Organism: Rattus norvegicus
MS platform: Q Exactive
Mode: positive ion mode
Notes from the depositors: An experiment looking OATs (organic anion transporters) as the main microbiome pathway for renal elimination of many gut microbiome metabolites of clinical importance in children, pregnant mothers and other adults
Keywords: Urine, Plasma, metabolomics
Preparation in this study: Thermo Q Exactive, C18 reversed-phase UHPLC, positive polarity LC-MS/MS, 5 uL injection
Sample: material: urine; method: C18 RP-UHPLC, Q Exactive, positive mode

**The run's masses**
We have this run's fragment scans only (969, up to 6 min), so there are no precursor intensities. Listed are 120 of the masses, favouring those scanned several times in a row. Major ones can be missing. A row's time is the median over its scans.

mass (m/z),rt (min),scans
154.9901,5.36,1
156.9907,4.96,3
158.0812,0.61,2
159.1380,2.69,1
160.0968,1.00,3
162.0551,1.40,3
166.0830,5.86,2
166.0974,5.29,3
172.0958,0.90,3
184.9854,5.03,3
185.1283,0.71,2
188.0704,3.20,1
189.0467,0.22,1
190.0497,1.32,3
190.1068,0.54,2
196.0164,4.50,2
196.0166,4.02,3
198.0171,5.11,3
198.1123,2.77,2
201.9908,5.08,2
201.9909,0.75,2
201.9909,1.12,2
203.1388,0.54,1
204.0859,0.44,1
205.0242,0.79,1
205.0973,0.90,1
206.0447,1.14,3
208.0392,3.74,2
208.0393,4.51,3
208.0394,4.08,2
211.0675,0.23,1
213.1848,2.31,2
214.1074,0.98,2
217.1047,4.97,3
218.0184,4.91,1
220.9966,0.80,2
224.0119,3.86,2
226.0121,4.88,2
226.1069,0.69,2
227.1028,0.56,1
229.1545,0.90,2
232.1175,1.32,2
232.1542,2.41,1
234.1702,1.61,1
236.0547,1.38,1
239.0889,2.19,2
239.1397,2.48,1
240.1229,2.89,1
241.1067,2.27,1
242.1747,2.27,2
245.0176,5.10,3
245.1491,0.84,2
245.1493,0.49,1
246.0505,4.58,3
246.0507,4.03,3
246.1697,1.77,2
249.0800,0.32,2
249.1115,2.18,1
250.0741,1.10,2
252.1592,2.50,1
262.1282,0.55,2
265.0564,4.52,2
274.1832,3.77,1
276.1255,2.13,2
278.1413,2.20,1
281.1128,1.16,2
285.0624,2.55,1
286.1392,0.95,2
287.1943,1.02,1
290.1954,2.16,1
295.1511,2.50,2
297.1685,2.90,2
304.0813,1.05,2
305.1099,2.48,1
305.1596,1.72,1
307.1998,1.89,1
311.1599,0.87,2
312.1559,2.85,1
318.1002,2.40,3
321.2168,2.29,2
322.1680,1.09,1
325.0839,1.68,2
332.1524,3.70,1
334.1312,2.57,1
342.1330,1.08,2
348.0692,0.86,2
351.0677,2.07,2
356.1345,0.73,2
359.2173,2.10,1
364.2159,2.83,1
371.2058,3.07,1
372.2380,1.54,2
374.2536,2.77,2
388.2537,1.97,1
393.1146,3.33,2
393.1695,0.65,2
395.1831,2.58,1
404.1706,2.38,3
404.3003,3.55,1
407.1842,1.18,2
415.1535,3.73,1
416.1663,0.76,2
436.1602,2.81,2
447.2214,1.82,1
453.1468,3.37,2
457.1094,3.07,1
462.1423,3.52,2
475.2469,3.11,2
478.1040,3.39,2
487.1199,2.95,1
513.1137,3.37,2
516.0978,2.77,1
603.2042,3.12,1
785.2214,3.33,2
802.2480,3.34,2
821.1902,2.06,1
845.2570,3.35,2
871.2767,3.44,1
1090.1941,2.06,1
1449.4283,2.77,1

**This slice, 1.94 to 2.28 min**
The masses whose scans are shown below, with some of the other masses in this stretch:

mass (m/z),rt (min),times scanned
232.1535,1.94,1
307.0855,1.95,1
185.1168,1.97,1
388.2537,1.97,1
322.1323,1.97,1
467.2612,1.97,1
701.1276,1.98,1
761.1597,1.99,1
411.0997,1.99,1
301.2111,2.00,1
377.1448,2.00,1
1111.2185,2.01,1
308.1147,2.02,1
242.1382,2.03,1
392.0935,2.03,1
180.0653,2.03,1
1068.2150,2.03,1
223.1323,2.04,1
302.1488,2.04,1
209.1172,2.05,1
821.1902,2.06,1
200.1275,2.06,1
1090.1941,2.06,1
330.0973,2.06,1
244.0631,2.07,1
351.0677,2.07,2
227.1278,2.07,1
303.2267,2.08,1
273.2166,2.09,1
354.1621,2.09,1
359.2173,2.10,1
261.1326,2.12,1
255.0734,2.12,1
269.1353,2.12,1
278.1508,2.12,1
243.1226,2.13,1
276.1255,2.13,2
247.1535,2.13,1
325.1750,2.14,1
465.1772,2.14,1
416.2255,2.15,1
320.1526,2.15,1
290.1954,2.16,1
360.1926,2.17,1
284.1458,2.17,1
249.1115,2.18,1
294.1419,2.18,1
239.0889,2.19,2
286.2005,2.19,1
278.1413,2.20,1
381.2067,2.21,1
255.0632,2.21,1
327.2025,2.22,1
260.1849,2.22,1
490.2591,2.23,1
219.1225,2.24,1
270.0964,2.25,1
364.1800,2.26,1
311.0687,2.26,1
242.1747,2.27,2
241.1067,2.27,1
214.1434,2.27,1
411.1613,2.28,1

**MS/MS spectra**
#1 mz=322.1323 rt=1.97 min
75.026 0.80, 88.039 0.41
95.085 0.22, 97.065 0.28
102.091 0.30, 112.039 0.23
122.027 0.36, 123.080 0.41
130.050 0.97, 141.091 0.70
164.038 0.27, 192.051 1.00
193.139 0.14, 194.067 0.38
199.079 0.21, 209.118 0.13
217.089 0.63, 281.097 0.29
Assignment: Best ion formula, uncertain: C13H24NO6S+.
Assigned peaks:
- m/z 217.089 C10H17O3S+
- m/z 209.118 C12H17O3+
- m/z 199.079 C10H15O2S+
- m/z 194.067 C6H12NO6+
- m/z 192.051 C6H10NO6+
- m/z 164.038 C5H10NO3S+
- m/z 141.091 C8H13O2+
- m/z 130.050 C5H8NO3+
- m/z 123.080 C8H11O+
- m/z 122.027 C3H8NO2S+
- m/z 112.039 C5H6NO2+
- m/z 102.091 C5H12NO+
- m/z 97.065 C6H9O+
- m/z 95.085 C7H11+
- m/z 88.039 C3H6NO2+
- m/z 75.026 C3H7S+

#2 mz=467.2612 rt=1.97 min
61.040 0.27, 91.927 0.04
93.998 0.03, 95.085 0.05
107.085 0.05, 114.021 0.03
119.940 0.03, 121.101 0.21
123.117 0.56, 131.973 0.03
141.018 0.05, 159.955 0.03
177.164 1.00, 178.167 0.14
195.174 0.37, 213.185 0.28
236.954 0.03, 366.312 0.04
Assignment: By mass alone: 123.117 C9H15+, 121.101 C9H13+, 107.085 C8H11+. No formula scored well. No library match.

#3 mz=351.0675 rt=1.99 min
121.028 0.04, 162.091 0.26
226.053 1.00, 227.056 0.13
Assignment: Ion C12H19N2O6S2+, likely [M+H]+ of C12H18N2O6S2; structure open.
Assigned peaks:
- m/z 226.053 C10H12NO3S+
- m/z 162.091 C10H12NO+
Ranked candidates for C12H18N2O6S2 [M+H]+:
- CCCNS(=O)(=O)c1ccc(C(=O)NCCS(=O)(=O)O)cc1 (in silico) (0.19)
- none of these (0.81)

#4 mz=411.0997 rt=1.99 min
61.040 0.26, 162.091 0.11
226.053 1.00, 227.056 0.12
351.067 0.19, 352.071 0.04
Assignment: Candidate ion formulas, none certain: C19H18F3N2O3S+, score 0.25. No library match.

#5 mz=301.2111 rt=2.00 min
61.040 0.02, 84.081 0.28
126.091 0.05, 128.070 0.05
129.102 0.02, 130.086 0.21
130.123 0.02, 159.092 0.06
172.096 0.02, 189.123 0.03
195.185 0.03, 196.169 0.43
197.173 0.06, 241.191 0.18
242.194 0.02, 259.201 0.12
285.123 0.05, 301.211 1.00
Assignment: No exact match. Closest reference: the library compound, CCCNCCCCC(NC(C)=O)C(=O)O ([M+H]+ 231.1703), shifted by +70.0419 (+C4H6O). So [M+H]+ of C15H28N2O4. The formula is firmer than the structure.
Assigned peaks:
- m/z 301.211 C15H29N2O4+ (precursor)
- m/z 259.201 C13H27N2O3+ (C2H2O lost)
- m/z 241.191 C13H25N2O2+ (C2H4O2 lost)
- m/z 196.169 C12H22NO+
- m/z 172.096 C8H14NO3+
- m/z 130.086 C6H12NO2+
- m/z 126.091 C7H12NO+
- m/z 84.081 C5H10N+

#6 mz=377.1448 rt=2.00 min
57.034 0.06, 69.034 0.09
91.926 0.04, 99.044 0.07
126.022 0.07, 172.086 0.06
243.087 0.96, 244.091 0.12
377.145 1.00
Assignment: Level 2: Riboflavin | C17H20N4O6 | [M+H]+ | Cc1cc2nc3c(=O)[nH]c(=O)nc-3n(CC(O)C(O)C(O)CO)c2cc1C.
Assigned peaks:
- m/z 377.145 C17H21N4O6+ (precursor)
- m/z 172.086 C10H10N3+
- m/z 99.044 C5H7O2+
- m/z 69.034 C4H5O+
- m/z 57.034 C3H5O+

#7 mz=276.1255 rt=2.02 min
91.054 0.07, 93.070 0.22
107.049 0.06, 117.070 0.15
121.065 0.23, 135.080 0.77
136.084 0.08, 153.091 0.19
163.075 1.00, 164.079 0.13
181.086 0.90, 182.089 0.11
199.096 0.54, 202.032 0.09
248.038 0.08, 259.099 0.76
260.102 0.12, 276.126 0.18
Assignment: Ion C12H22NO4S+, likely [M+NH4]+ of C12H18O4S; structure open.
Assigned peaks:
- m/z 276.126 C12H22NO4S+ (precursor)
- m/z 259.099 C12H19O4S+ (NH3 lost)
- m/z 199.096 C10H15O4+ (C2H7NS lost)
- m/z 181.086 C10H13O3+
- m/z 163.075 C10H11O2+
- m/z 153.091 C9H13O2+
- m/z 135.080 C9H11O+
- m/z 121.065 C8H9O+
- m/z 117.070 C9H9+
- m/z 107.049 C7H7O+
- m/z 93.070 C7H9+
- m/z 91.054 C7H7+

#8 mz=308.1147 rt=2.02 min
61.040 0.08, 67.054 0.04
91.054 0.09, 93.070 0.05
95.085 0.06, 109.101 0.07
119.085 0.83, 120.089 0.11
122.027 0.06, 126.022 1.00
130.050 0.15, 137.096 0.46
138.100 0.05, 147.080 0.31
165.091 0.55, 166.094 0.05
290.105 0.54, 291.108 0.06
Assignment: Ion C12H22NO6S+, likely [M+H]+ of C12H21NO6S; structure open.
Assigned peaks:
- m/z 290.105 C12H20NO5S+ (H2O lost)
- m/z 165.091 C10H13O2+
- m/z 147.080 C10H11O+
- m/z 137.096 C9H13O+
- m/z 130.050 C5H8NO3+
- m/z 126.022 C2H8NO3S+
- m/z 122.027 C3H8NO2S+
- m/z 119.085 C9H11+
- m/z 109.101 C8H13+
- m/z 95.085 C7H11+
- m/z 93.070 C7H9+
- m/z 91.054 C7H7+
- m/z 67.054 C5H7+

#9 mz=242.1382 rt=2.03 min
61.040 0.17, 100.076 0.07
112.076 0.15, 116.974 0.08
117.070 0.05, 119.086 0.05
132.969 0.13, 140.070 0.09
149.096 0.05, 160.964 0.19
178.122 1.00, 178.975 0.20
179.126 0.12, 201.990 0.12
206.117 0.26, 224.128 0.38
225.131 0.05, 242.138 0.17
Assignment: Ion C12H20NO4+, likely [M+H]+ of C12H19NO4; structure open.
Assigned peaks:
- m/z 242.138 C12H20NO4+ (precursor)
- m/z 224.128 C12H18NO3+ (H2O lost)
- m/z 206.117 C12H16NO2+ (2 H2O lost)
- m/z 178.122 C11H16NO+ (CH2O2 + H2O lost)
- m/z 149.096 C10H13O+ (C2H7NO3 lost)
- m/z 140.070 C7H10NO2+
- m/z 119.086 C9H11+
- m/z 117.070 C9H9+
- m/z 112.076 C6H10NO+
- m/z 100.076 C5H10NO+

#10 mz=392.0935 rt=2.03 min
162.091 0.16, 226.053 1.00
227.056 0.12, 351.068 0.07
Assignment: Best ion formula, uncertain: C14H22N3O6S2+. This ion alone may not settle the call.
Assigned peaks:
- m/z 351.068 C12H19N2O6S2+ (C2H3N lost)
- m/z 226.053 C10H12NO3S+
- m/z 162.091 C10H12NO+

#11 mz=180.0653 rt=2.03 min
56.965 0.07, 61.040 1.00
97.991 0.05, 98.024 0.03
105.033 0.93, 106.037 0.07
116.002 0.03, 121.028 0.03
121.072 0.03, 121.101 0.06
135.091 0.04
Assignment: Ion formula C9H10NO3+; adduct and structure open. Much of the strong signal is not assigned to this ion.

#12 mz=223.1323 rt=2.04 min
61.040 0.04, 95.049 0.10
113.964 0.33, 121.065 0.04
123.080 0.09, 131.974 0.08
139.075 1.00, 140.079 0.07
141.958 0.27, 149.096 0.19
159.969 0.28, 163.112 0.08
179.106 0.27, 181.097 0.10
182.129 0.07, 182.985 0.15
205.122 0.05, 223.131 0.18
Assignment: Ion C13H19O3+, likely [M+H]+ of C13H18O3; structure open.
Assigned peaks:
- m/z 223.131 C13H19O3+ (precursor)
- m/z 205.122 C13H17O2+ (H2O lost)
- m/z 179.106 C11H15O2+ (C2H4O lost)
- m/z 163.112 C11H15O+ (C2H4O2 lost)
- m/z 149.096 C10H13O+ (C3H6O2 lost)
- m/z 139.075 C8H11O2+ (C5H8O lost)
- m/z 123.080 C8H11O+
- m/z 121.065 C8H9O+
- m/z 95.049 C6H7O+

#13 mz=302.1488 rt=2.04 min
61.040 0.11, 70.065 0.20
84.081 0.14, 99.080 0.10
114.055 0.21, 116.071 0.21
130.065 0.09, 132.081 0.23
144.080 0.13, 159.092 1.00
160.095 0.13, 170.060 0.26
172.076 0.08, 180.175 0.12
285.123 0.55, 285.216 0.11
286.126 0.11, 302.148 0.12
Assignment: trp-pro, NC(Cc1c[nH]c2ccccc12)C(=O)N1CCCC1C(=O)O or a close isomer (C16H19N3O3, [M+H]+).
Assigned peaks:
- m/z 302.148 C16H20N3O3+ (precursor)
- m/z 285.123 C16H17N2O3+ (NH3 lost)
- m/z 172.076 C11H10NO+
- m/z 170.060 C11H8NO+
- m/z 159.092 C10H11N2+
- m/z 144.080 C10H10N+
- m/z 132.081 C9H10N+
- m/z 130.065 C9H8N+
- m/z 116.071 C5H10NO2+
- m/z 114.055 C5H8NO2+
- m/z 99.080 C6H11O+
- m/z 84.081 C5H10N+
- m/z 70.065 C4H8N+

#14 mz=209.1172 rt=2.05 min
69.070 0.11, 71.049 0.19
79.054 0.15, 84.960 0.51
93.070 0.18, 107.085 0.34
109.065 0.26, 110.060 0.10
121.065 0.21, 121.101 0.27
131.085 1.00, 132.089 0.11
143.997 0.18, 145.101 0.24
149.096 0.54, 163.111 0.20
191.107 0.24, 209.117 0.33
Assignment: Ion formula C12H17O3+; adduct and structure open.
Assigned peaks:
- m/z 209.117 C12H17O3+ (precursor)
- m/z 191.107 C12H15O2+ (H2O lost)
- m/z 163.111 C11H15O+ (CH2O2 lost)
- m/z 149.096 C10H13O+ (C2H4O2 lost)
- m/z 145.101 C11H13+ (CH2O2 + H2O lost)
- m/z 131.085 C10H11+ (C2H6O3 lost)
- m/z 121.101 C9H13+ (C3H4O3 lost)
- m/z 121.065 C8H9O+ (C4H8O2 lost)
- m/z 109.065 C7H9O+
- m/z 107.085 C8H11+
- m/z 93.070 C7H9+
- m/z 79.054 C6H7+
- m/z 71.049 C4H7O+
- m/z 69.070 C5H9+
Ranked candidates:
- 12-hydroxyjasmonic acid, O=C(O)CC1CCC(=O)C1CC=CCCO as [M+H-H2O]+ (0.05)
- 4'-hydroxyjasmonic acid, CC(O)C=CCC1C(=O)CCC1CC(=O)O as [M+H-H2O]+ (0.04)
- 2-[4-oxo-5-[(Z)-pent-2-enyl]cyclopent-2-en-1-yl]acetic acid, CCC=CCC1C(=O)C=CC1CC(=O)O as [M+H]+ (0.04)
- none of these (0.87)

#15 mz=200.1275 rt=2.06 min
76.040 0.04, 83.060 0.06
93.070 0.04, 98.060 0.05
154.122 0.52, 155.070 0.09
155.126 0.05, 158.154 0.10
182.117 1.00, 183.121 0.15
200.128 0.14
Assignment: Ion formula C10H18NO3+; adduct and structure open.
Assigned peaks:
- m/z 200.128 C10H18NO3+ (precursor)
- m/z 182.117 C10H16NO2+ (H2O lost)
- m/z 155.070 C8H11O3+ (C2H7N lost)
- m/z 154.122 C9H16NO+ (CH2O2 lost)
- m/z 98.060 C5H8NO+

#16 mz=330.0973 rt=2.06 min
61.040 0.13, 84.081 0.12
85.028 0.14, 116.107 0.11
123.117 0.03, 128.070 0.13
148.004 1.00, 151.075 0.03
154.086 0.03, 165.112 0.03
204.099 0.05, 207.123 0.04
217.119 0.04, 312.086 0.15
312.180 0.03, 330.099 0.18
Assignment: Comes out with scan 8, and together they fit one molecule, C12H21NO6S, as [M+H]+ there and [M+Na]+ here. The ion is then C12H21NNaO6S+.
Assigned peaks:
- m/z 330.099 C12H21NNaO6S+ (precursor)
- m/z 312.086 C12H19NNaO5S+ (H2O lost)
- m/z 207.123 C9H19O5+
- m/z 204.099 C10H15NNaO2+
- m/z 128.070 C6H10NO2+
- m/z 116.107 C6H14NO+
- m/z 85.028 C4H5O2+
- m/z 84.081 C5H10N+

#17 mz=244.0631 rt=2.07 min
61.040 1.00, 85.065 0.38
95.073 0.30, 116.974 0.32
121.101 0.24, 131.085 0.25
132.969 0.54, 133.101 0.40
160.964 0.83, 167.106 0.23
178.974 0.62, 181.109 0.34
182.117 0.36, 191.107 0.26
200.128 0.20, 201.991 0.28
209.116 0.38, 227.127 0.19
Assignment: By mass alone: 121.101 C9H13+. No formula scored well. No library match.

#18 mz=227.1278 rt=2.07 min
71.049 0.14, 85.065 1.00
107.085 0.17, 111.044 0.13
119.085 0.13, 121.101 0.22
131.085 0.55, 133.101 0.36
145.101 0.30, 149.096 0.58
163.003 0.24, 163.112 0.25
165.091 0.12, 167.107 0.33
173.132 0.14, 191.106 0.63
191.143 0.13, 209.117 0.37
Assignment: C12H18O4, [M+H]+: 12-hydroxyjasmonic acid or an isomer (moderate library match). O=C(O)CC1CCC(=O)C1CC=CCCO.
Assigned peaks:
- m/z 209.117 C12H17O3+ (H2O lost)
- m/z 191.106 C12H15O2+ (2 H2O lost)
- m/z 167.107 C10H15O2+ (C2H4O2 lost)
- m/z 165.091 C10H13O2+ (C2H6O2 lost)
- m/z 163.112 C11H15O+ (CH2O2 + H2O lost)
- m/z 149.096 C10H13O+ (C2H6O3 lost)
- m/z 145.101 C11H13+
- m/z 131.085 C10H11+
- m/z 119.085 C9H11+
- m/z 111.044 C6H7O2+
- m/z 85.065 C5H9O+
- m/z 71.049 C4H7O+

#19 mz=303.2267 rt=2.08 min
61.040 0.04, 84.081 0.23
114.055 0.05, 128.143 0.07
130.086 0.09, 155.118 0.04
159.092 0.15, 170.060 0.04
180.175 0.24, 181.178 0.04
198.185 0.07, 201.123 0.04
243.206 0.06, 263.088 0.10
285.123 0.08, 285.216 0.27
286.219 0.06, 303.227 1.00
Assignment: Ion C15H31N2O4+, likely [M+H]+ of C15H30N2O4; structure open.
Assigned peaks:
- m/z 303.227 C15H31N2O4+ (precursor)
- m/z 285.216 C15H29N2O3+ (H2O lost)
- m/z 243.206 C13H27N2O2+ (C2H4O2 lost)
- m/z 201.123 C9H17N2O3+
- m/z 198.185 C12H24NO+
- m/z 180.175 C12H22N+
- m/z 159.092 C10H11N2+
- m/z 155.118 C8H15N2O+
- m/z 130.086 C6H12NO2+
- m/z 128.143 C8H18N+
- m/z 114.055 C5H8NO2+
- m/z 84.081 C5H10N+
Ranked candidates for C15H30N2O4 [M+H]+:
- CCCCCC(O)CNCCCCC(NC(C)=O)C(=O)O (in silico) (0.15)
- none of these (0.85)

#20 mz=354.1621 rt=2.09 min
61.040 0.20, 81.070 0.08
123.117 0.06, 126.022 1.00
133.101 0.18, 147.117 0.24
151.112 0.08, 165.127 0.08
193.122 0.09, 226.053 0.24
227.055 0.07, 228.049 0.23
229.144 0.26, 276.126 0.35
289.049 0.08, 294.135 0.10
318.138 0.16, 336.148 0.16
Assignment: Candidate ion formulas, none certain: C20H21FN3O2+, score 0.73. If right, neutral C20H20FN3O2, [M+H]+. Assuming C20H21FN3O2+: peaks explained: 318.138 C20H17FN3+, 193.122 C12H17O2+, 165.127 C11H17O+, 147.117 C11H15+, 133.101 C10H13+, 123.117 C9H15+, 81.070 C6H9+. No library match.

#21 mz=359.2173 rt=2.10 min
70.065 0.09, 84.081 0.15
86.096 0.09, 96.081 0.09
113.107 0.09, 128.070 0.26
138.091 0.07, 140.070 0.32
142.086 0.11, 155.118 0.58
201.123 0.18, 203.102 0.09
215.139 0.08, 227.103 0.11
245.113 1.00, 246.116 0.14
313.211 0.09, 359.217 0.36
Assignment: Ion C17H31N2O6+, likely [M+H]+ of C17H30N2O6; structure open.
Assigned peaks:
- m/z 359.217 C17H31N2O6+ (precursor)
- m/z 313.211 C16H29N2O4+ (CH2O2 lost)
- m/z 245.113 C10H17N2O5+
- m/z 227.103 C10H15N2O4+
- m/z 215.139 C10H19N2O3+
- m/z 203.102 C8H15N2O4+
- m/z 201.123 C9H17N2O3+
- m/z 155.118 C8H15N2O+
- m/z 142.086 C7H12NO2+
- m/z 140.070 C7H10NO2+
- m/z 138.091 C8H12NO+
- m/z 128.070 C6H10NO2+
- m/z 113.107 C6H13N2+
- m/z 96.081 C6H10N+
- m/z 86.096 C5H12N+
- m/z 84.081 C5H10N+
- m/z 70.065 C4H8N+

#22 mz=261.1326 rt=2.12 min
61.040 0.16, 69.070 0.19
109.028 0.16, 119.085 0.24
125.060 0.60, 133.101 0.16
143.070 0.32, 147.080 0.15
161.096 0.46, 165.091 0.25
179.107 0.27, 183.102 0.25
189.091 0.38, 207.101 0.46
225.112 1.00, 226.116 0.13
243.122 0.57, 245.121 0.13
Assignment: Ion C12H21O6+, likely [M+H]+ of C12H20O6; structure open.
Assigned peaks:
- m/z 243.122 C12H19O5+ (H2O lost)
- m/z 225.112 C12H17O4+ (2 H2O lost)
- m/z 207.101 C12H15O3+ (3 H2O lost)
- m/z 189.091 C12H13O2+
- m/z 183.102 C10H15O3+ (C2H6O3 lost)
- m/z 179.107 C11H15O2+
- m/z 165.091 C10H13O2+
- m/z 161.096 C11H13O+
- m/z 147.080 C10H11O+
- m/z 143.070 C7H11O3+
- m/z 133.101 C10H13+
- m/z 125.060 C7H9O2+
- m/z 119.085 C9H11+
- m/z 109.028 C6H5O2+
- m/z 69.070 C5H9+

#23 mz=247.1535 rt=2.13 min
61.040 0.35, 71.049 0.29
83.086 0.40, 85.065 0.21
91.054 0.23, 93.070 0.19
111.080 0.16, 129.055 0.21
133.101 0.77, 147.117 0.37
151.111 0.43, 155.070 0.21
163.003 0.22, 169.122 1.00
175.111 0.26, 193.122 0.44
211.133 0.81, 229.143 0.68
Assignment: Ion C12H23O5+, likely [M+H]+ of C12H22O5; structure open.
Assigned peaks:
- m/z 229.143 C12H21O4+ (H2O lost)
- m/z 211.133 C12H19O3+ (2 H2O lost)
- m/z 193.122 C12H17O2+ (3 H2O lost)
- m/z 175.111 C12H15O+
- m/z 169.122 C10H17O2+ (C2H6O3 lost)
- m/z 151.111 C10H15O+
- m/z 147.117 C11H15+
- m/z 133.101 C10H13+
- m/z 129.055 C6H9O3+
- m/z 111.080 C7H11O+
- m/z 93.070 C7H9+
- m/z 91.054 C7H7+
- m/z 85.065 C5H9O+
- m/z 83.086 C6H11+
- m/z 71.049 C4H7O+

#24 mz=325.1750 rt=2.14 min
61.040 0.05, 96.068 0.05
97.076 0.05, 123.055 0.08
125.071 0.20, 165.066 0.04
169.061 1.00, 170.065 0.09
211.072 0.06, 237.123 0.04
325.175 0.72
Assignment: Ion C16H25N2O5+, likely [M+H]+ of C16H24N2O5; structure open.
Assigned peaks:
- m/z 325.175 C16H25N2O5+ (precursor)
- m/z 211.072 C9H11N2O4+
- m/z 169.061 C7H9N2O3+
- m/z 125.071 C6H9N2O+
- m/z 123.055 C6H7N2O+
- m/z 97.076 C5H9N2+

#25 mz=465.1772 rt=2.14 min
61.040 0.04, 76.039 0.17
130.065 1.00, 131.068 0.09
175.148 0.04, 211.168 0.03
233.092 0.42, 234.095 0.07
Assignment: Ion formula C24H25N4O6+; adduct and structure open.
Assigned peaks:
- m/z 233.092 C12H13N2O3+
- m/z 175.148 C13H19+
- m/z 130.065 C9H8N+
- m/z 76.039 C2H6NO2+

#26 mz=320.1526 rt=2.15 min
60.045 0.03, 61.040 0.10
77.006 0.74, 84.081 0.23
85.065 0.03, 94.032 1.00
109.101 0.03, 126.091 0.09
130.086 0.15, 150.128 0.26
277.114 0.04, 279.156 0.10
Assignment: Best ion formula, uncertain: C14H26NO5S+.
Assigned peaks:
- m/z 150.128 C10H16N+
- m/z 130.086 C6H12NO2+
- m/z 126.091 C7H12NO+
- m/z 94.032 C2H8NOS+
- m/z 84.081 C5H10N+
- m/z 77.006 C2H5OS+

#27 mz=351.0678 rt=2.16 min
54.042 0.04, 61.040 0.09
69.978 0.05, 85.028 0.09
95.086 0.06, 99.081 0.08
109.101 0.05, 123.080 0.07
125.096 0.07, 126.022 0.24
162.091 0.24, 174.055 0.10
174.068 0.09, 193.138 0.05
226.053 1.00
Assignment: Ion C12H19N2O6S2+, likely [M+H]+ of C12H18N2O6S2; structure open. This scan alone may not settle the call.
Assigned peaks:
- m/z 226.053 C10H12NO3S+
- m/z 174.055 C10H8NO2+
- m/z 162.091 C10H12NO+
- m/z 126.022 C2H8NO3S+
- m/z 125.096 C8H13O+
- m/z 123.080 C8H11O+
- m/z 109.101 C8H13+
- m/z 99.081 C6H11O+
- m/z 95.086 C7H11+
- m/z 85.028 C4H5O2+
Ranked candidates for C12H18N2O6S2 [M+H]+:
- CCCNS(=O)(=O)c1ccc(C(=O)NCCS(=O)(=O)O)cc1 (in silico) (0.14)
- none of these (0.86)

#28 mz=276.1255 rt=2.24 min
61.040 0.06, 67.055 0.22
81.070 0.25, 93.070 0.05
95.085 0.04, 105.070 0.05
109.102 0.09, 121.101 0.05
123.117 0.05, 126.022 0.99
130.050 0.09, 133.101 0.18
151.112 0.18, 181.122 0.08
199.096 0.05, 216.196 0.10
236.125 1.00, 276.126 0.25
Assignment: Best ion formula, uncertain: C12H22NO4S+.
Assigned peaks:
- m/z 276.126 C12H22NO4S+ (precursor)
- m/z 199.096 C10H15O4+ (C2H7NS lost)
- m/z 181.122 C11H17O2+ (CH5NO2S lost)
- m/z 151.112 C10H15O+
- m/z 133.101 C10H13+
- m/z 130.050 C5H8NO3+
- m/z 126.022 C2H8NO3S+
- m/z 123.117 C9H15+
- m/z 121.101 C9H13+
- m/z 109.102 C8H13+
- m/z 105.070 C8H9+
- m/z 95.085 C7H11+
- m/z 93.070 C7H9+
- m/z 81.070 C6H9+
- m/z 67.055 C5H7+

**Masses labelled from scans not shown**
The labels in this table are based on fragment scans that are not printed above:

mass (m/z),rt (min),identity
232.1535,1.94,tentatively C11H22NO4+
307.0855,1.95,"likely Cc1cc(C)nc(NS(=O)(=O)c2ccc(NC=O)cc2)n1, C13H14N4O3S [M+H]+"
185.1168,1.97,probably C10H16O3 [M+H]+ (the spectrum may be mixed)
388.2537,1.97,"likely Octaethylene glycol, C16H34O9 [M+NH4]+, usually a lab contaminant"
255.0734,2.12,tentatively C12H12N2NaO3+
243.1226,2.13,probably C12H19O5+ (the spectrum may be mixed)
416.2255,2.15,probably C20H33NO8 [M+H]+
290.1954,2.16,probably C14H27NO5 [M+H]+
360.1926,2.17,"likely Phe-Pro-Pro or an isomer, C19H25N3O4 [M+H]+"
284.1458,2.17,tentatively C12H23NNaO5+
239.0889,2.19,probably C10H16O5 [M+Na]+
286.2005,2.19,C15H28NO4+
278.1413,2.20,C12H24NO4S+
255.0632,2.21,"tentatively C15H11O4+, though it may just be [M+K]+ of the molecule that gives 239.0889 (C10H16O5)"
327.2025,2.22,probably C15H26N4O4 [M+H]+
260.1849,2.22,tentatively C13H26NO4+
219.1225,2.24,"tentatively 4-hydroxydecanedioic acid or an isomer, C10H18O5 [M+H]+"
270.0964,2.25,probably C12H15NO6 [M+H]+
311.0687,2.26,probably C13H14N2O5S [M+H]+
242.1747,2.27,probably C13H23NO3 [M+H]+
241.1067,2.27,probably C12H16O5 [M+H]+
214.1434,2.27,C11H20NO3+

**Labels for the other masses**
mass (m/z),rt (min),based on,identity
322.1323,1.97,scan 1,tentatively C13H24NO6S+
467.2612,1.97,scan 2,no label
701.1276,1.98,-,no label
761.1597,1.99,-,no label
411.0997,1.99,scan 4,no label
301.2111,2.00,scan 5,probably C15H28N2O4 [M+H]+
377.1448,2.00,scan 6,"putatively Riboflavin, C17H20N4O6 [M+H]+"
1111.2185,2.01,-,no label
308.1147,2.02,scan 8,probably C12H21NO6S [M+H]+
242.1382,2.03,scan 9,probably C12H19NO4 [M+H]+
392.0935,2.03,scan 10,tentatively C14H22N3O6S2+
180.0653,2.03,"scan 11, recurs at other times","probably C9H10NO3+ (the spectrum may be mixed) (perhaps background, or a peak's tail)"
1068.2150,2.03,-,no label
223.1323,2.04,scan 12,probably C13H18O3 [M+H]+
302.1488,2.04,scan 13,"trp-pro or an isomer, C16H19N3O3 [M+H]+"
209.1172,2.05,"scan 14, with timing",probably [M+H-H2O]+ of the molecule that gives 227.1278 (tentatively 12-hydroxyjasmonic acid or an isomer)
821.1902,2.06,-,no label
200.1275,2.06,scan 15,C10H18NO3+
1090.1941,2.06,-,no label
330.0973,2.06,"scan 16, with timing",probably [M+Na]+ of the molecule that gives 308.1147 (C12H21NO6S)
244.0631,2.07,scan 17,no label
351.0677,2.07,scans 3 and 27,probably C12H18N2O6S2 [M+H]+
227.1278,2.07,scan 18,"tentatively 12-hydroxyjasmonic acid or an isomer, C12H18O4 [M+H]+"
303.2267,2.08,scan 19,probably C15H30N2O4 [M+H]+
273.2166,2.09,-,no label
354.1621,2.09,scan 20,no label
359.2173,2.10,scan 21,probably C17H30N2O6 [M+H]+
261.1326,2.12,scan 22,probably C12H20O6 [M+H]+
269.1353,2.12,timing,probably [M+Na]+ of the molecule that gives 247.1535 (C12H22O5)
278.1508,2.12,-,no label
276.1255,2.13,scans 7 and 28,probably C12H18O4S [M+NH4]+
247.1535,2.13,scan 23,probably C12H22O5 [M+H]+
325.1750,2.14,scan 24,probably C16H24N2O5 [M+H]+
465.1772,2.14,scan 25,C24H25N4O6+
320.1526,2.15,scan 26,tentatively C14H26NO5S+
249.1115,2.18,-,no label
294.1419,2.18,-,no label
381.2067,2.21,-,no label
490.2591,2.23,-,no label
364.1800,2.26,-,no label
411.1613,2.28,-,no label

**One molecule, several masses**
- At 2.02 min, 2 masses probably come from one molecule, C12H21NO6S: 308.1147 [M+H]+ and 330.0973 [M+Na]+.
- At 2.07 min, 2 masses probably come from one molecule, tentatively 12-hydroxyjasmonic acid or an isomer (C12H18O4): 227.1278 [M+H]+ and 209.1172 [M+H-H2O]+.
- At 2.13 min, 2 masses probably come from one molecule, C12H22O5: 247.1535 [M+H]+ and 269.1353 [M+Na]+.